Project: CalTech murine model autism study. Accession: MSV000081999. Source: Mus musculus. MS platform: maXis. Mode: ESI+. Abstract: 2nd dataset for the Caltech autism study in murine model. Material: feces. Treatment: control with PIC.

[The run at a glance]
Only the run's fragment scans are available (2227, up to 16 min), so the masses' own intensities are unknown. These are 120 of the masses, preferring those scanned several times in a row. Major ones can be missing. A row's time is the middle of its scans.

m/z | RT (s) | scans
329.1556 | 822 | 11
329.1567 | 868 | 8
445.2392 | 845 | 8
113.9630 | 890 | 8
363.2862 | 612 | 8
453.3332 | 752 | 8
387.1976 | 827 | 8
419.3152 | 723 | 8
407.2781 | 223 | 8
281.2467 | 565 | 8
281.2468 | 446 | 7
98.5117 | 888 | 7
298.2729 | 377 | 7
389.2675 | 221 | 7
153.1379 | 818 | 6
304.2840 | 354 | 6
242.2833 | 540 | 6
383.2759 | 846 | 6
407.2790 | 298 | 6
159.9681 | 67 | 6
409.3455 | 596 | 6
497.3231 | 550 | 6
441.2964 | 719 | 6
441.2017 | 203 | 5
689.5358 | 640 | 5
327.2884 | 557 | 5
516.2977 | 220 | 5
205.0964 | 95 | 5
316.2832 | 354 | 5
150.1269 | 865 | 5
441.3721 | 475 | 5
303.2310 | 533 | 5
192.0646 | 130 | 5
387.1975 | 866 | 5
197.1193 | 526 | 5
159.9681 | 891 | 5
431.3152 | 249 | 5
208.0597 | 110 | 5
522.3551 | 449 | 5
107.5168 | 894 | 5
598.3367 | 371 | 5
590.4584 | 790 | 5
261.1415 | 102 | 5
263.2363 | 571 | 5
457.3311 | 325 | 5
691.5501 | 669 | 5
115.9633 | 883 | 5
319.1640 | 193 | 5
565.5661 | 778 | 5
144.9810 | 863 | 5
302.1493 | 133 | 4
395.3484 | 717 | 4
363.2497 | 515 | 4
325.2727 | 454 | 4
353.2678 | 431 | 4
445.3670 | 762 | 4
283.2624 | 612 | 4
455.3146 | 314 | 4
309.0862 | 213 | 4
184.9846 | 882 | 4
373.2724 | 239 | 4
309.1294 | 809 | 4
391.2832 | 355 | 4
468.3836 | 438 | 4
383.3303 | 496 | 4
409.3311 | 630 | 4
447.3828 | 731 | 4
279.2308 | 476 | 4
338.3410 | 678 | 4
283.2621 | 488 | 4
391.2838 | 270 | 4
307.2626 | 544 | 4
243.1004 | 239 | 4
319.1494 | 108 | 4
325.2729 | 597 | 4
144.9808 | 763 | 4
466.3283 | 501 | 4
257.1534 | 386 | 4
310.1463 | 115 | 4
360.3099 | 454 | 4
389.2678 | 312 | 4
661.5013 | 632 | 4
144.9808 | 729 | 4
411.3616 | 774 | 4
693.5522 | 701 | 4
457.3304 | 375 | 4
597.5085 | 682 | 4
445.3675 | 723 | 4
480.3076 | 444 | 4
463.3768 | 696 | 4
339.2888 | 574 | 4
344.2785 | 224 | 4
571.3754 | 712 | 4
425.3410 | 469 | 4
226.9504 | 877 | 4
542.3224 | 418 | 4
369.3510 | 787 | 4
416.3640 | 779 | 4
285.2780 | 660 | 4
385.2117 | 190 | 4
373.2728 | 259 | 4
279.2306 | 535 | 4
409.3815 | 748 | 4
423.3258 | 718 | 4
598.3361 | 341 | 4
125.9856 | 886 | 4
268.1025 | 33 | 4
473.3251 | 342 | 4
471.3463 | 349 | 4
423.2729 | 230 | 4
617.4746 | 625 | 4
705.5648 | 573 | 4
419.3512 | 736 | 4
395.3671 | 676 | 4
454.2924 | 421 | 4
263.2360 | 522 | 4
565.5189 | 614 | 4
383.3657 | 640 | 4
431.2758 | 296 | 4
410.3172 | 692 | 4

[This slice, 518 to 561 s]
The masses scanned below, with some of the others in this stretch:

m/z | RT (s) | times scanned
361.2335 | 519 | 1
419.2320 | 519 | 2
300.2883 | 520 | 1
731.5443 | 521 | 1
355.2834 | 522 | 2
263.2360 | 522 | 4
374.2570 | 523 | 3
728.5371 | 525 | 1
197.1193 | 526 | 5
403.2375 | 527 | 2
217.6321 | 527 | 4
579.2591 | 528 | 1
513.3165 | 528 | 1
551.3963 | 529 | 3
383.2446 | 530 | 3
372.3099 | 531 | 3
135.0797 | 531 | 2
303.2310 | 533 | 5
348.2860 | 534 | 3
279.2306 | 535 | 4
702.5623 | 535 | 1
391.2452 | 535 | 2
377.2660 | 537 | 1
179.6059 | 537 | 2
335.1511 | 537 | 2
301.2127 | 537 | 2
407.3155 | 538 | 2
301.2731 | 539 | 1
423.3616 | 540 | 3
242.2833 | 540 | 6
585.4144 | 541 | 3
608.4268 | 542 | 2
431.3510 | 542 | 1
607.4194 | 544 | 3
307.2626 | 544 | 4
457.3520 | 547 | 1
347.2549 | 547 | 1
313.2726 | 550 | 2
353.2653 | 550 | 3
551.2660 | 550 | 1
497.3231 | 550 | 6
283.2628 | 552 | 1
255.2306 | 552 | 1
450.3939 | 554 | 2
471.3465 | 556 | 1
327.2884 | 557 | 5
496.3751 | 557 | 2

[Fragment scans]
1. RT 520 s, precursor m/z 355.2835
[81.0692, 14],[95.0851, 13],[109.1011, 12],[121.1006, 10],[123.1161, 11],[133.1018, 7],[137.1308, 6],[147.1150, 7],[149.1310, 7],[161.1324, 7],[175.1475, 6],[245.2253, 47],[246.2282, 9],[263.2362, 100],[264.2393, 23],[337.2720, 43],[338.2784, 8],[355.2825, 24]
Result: MG 18:2, C21H38O4, [M+H]+ (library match). Compound class: monoacylglycerol.
Assigned peaks:
- m/z 355.2825 C21H39O4+ (precursor)
- m/z 337.2720 C21H37O3+ (H2O lost)
- m/z 263.2362 C18H31O+ (C3H8O3 lost)
- m/z 245.2253 C18H29+
- m/z 175.1475 C13H19+
- m/z 161.1324 C12H17+
- m/z 149.1310 C11H17+
- m/z 123.1161 C9H15+
- m/z 121.1006 C9H13+
- m/z 109.1011 C8H13+
- m/z 95.0851 C7H11+
- m/z 81.0692 C6H9+

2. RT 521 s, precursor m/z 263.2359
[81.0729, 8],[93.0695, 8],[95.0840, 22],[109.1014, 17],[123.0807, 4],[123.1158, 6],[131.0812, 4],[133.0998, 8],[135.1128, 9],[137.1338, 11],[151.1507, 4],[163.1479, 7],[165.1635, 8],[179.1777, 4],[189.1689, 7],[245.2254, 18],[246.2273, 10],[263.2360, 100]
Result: The ion is C18H31O+. A better scan would help confirm this.

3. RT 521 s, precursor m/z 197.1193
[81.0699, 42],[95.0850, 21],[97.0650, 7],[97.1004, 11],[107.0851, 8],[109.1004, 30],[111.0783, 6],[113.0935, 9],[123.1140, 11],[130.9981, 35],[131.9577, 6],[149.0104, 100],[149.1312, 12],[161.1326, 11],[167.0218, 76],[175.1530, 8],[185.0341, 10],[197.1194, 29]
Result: Small ions: 97.0650 C6H9O+.

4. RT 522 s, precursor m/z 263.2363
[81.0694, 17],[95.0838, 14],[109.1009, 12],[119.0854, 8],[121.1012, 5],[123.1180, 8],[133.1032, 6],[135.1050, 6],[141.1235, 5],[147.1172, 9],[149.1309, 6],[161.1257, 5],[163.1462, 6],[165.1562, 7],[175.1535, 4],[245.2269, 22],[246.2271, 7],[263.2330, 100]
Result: Small ions: 149.1309 C11H17+, 121.1012 C9H13+, 119.0854 C9H11+, 109.1009 C8H13+, 81.0694 C6H9+.

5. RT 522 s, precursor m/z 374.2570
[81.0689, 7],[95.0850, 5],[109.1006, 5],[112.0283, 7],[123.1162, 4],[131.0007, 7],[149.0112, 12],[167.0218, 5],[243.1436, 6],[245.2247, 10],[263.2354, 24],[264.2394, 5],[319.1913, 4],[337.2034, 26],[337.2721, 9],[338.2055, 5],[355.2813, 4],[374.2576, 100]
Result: Small ions: 123.1162 C9H15+, 109.1006 C8H13+, 95.0850 C7H11+, 81.0689 C6H9+.

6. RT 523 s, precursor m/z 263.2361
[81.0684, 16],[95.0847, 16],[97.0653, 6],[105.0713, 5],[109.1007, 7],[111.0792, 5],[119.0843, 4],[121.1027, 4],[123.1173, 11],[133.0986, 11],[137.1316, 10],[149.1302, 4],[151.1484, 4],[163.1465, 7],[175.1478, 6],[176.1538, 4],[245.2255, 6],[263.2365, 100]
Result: The ion is C18H31O+. May be an in-source fragment.

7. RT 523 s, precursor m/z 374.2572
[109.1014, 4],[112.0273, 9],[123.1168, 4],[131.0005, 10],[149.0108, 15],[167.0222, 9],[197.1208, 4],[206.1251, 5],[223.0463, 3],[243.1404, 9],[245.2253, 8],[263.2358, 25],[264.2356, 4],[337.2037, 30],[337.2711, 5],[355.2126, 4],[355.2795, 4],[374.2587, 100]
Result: Small ions: 123.1168 C9H15+, 109.1014 C8H13+.

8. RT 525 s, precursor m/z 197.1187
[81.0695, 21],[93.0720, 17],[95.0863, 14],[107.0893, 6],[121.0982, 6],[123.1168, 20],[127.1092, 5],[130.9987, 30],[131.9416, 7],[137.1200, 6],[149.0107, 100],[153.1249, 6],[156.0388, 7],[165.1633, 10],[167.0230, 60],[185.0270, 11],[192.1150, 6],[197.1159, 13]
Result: Small ions: 123.1168 C9H15+, 81.0695 C6H9+.

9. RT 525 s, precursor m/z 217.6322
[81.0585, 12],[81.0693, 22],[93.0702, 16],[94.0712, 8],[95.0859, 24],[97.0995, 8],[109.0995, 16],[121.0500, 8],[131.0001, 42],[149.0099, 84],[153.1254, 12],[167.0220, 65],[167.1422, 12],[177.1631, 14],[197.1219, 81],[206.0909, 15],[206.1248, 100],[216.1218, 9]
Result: No confident match or formula.

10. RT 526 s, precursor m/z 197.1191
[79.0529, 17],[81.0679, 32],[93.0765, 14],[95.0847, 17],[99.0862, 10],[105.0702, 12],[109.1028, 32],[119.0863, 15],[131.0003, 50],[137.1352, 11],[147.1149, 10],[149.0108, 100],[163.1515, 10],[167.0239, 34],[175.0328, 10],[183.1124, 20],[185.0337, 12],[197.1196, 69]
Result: Small ions: 105.0702 C8H9+.

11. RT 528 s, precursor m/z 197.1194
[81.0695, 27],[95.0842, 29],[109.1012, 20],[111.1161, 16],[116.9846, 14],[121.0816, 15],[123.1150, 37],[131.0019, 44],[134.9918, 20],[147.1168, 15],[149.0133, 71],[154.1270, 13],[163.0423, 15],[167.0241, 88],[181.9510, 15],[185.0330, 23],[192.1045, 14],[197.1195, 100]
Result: Small ions: 147.1168 C11H15+.

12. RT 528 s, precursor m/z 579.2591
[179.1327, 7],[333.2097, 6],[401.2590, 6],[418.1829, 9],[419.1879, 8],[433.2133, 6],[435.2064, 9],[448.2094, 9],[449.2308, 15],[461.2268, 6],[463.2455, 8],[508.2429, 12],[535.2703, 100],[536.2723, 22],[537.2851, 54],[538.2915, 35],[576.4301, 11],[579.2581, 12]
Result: Tentative composition C34H35N4O5+.

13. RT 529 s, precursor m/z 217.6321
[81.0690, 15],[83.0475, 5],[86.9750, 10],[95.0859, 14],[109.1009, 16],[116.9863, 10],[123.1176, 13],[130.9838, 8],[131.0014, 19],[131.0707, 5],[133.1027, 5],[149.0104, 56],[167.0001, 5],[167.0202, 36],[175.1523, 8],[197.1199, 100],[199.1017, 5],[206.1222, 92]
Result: No confident match or formula.

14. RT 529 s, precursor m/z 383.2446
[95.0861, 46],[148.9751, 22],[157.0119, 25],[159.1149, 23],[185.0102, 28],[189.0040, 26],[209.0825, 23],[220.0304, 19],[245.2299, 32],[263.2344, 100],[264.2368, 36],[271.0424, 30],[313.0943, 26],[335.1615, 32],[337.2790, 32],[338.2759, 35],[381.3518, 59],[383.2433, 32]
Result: Unknown.

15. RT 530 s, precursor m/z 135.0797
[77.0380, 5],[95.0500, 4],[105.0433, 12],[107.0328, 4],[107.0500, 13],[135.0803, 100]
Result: Ion C9H11O+, likely [M+H]+ of C9H10O; structure open.

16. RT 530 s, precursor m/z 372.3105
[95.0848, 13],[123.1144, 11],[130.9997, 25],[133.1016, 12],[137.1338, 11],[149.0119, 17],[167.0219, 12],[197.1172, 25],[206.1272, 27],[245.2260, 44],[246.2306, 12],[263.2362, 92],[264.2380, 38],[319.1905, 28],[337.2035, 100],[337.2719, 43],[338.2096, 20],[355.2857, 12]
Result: The ion is C21H42NO4+. A better scan would help confirm this.

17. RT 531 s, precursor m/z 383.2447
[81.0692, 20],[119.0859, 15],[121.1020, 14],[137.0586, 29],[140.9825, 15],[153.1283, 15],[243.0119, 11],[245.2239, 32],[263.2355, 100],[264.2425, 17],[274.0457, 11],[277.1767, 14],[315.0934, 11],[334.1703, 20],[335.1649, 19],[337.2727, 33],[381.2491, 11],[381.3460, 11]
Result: Small ions: 119.0859 C9H11+, 81.0692 C6H9+.

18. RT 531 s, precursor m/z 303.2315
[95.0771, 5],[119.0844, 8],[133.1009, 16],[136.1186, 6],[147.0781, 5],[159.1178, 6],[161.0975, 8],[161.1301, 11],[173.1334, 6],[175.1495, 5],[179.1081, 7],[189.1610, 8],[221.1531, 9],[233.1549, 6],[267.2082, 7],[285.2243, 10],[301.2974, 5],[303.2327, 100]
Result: Small ions: 133.1009 C10H13+, 119.0844 C9H11+.

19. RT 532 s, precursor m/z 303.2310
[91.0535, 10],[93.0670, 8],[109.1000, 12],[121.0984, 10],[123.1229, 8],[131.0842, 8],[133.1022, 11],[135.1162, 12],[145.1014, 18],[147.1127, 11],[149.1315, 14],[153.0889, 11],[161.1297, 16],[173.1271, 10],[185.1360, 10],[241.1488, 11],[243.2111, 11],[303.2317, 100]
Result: The ion is C20H31O2+.

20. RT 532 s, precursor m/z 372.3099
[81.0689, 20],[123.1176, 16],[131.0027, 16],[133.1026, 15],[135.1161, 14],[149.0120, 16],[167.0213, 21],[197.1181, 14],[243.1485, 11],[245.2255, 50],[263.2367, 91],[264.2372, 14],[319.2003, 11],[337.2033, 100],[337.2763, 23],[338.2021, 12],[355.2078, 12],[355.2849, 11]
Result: The ion is C21H42NO4+.

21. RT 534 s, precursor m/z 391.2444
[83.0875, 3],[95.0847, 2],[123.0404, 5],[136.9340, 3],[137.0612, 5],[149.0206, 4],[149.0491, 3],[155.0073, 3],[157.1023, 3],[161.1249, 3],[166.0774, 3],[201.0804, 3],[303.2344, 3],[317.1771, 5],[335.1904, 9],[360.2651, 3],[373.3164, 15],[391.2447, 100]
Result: Tentative composition C21H36NaO5+.

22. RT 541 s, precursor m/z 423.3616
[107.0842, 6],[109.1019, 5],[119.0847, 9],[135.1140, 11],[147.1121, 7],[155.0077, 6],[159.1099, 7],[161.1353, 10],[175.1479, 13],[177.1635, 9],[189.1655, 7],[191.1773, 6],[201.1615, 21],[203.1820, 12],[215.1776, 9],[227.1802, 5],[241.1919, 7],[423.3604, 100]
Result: Tentative composition C30H47O+.

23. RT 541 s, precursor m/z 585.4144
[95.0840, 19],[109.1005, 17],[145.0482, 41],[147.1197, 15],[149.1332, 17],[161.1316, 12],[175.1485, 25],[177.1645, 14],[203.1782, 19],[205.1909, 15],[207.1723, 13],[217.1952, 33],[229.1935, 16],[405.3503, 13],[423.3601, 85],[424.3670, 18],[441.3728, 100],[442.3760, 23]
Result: Tentative composition C36H57O6+. Confidence 0.86.
Assigned peaks:
- m/z 441.3728 C30H49O2+ (C6H8O4 lost)
- m/z 424.3670 C30H48O+•
- m/z 423.3601 C30H47O+ (C6H10O5 lost)
- m/z 405.3503 C30H45+ (C6H12O6 lost)
- m/z 229.1935 C17H25+
- m/z 217.1952 C16H25+
- m/z 207.1723 C14H23O+
- m/z 203.1782 C15H23+
- m/z 161.1316 C12H17+
- m/z 145.0482 C6H9O4+
- m/z 109.1005 C8H13+

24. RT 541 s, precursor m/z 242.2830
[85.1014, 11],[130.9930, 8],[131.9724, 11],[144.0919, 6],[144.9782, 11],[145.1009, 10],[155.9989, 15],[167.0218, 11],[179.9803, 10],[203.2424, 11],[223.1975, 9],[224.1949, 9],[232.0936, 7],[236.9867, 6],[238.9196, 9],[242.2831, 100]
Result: The ion is C16H36N+. A better scan would help confirm this.

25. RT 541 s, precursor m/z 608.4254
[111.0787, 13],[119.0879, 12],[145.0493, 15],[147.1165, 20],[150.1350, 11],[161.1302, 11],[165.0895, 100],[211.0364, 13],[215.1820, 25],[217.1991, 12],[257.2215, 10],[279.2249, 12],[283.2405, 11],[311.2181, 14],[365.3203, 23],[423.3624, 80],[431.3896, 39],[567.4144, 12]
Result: Small ions: 147.1165 C11H15+.

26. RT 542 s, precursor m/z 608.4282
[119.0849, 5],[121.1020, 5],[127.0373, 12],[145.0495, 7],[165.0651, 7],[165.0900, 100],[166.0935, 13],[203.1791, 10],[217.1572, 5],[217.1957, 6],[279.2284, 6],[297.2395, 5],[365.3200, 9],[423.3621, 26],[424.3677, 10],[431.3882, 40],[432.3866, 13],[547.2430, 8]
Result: Tentative composition C38H58NO5+. This ion alone may not settle the call. Confidence 0.51.
Assigned peaks:
- m/z 431.3882 C29H51O2+ (C9H7NO3 lost)
- m/z 423.3621 C30H47O+ (C8H11NO4 lost)
- m/z 365.3200 C27H41+
- m/z 297.2395 C18H33O3+
- m/z 217.1572 C15H21O+
- m/z 203.1791 C15H23+
- m/z 165.0900 C10H13O2+
- m/z 145.0495 C6H9O4+
- m/z 119.0849 C9H11+

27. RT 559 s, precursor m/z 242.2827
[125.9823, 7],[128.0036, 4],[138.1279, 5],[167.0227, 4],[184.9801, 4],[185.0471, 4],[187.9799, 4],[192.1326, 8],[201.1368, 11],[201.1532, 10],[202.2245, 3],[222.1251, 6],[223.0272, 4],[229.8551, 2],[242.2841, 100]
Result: The ion is C16H36N+. A better scan would help confirm this.

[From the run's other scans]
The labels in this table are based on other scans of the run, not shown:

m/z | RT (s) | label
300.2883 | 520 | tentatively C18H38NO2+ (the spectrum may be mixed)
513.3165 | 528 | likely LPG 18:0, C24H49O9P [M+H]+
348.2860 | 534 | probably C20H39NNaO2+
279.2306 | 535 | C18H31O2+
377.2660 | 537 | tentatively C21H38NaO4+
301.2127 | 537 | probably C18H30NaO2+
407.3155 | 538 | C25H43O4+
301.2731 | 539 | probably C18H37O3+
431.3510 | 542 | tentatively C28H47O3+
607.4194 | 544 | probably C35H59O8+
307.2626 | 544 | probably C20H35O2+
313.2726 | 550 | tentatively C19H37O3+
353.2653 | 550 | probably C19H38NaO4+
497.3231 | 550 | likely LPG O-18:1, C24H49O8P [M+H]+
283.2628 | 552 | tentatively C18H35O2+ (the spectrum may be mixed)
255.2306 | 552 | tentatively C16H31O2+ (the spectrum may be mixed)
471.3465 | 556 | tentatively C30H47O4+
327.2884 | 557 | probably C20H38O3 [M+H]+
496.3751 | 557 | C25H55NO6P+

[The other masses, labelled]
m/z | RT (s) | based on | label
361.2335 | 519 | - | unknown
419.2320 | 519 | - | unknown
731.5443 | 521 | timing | probably [2M+Na]+ of the molecule that gives 355.2834 (putatively MG 18:2)
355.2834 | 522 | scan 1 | putatively MG 18:2, C21H38O4 [M+H]+
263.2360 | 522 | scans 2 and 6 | probably C18H31O+
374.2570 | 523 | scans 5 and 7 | unknown
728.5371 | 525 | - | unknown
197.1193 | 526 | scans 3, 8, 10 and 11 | unknown
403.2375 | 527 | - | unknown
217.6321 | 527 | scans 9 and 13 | unknown
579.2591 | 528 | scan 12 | tentatively C34H35N4O5+
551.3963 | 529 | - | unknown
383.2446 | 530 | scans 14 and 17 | unknown
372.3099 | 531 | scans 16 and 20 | probably C21H42NO4+
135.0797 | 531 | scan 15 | probably C9H10O [M+H]+
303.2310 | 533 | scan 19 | probably C20H31O2+
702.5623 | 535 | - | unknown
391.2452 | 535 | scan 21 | tentatively C21H36NaO5+
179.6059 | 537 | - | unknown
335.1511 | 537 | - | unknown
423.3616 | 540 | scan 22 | tentatively C30H47O+
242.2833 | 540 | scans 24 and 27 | probably C16H36N+
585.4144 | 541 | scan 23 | tentatively C36H57O6+
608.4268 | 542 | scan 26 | tentatively C38H58NO5+
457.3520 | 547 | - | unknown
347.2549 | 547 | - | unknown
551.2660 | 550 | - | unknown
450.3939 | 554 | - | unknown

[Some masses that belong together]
- At 522 s, 2 masses probably come from one molecule, putatively MG 18:2 (C21H38O4): 355.2834 [M+H]+ and 731.5443 [2M+Na]+.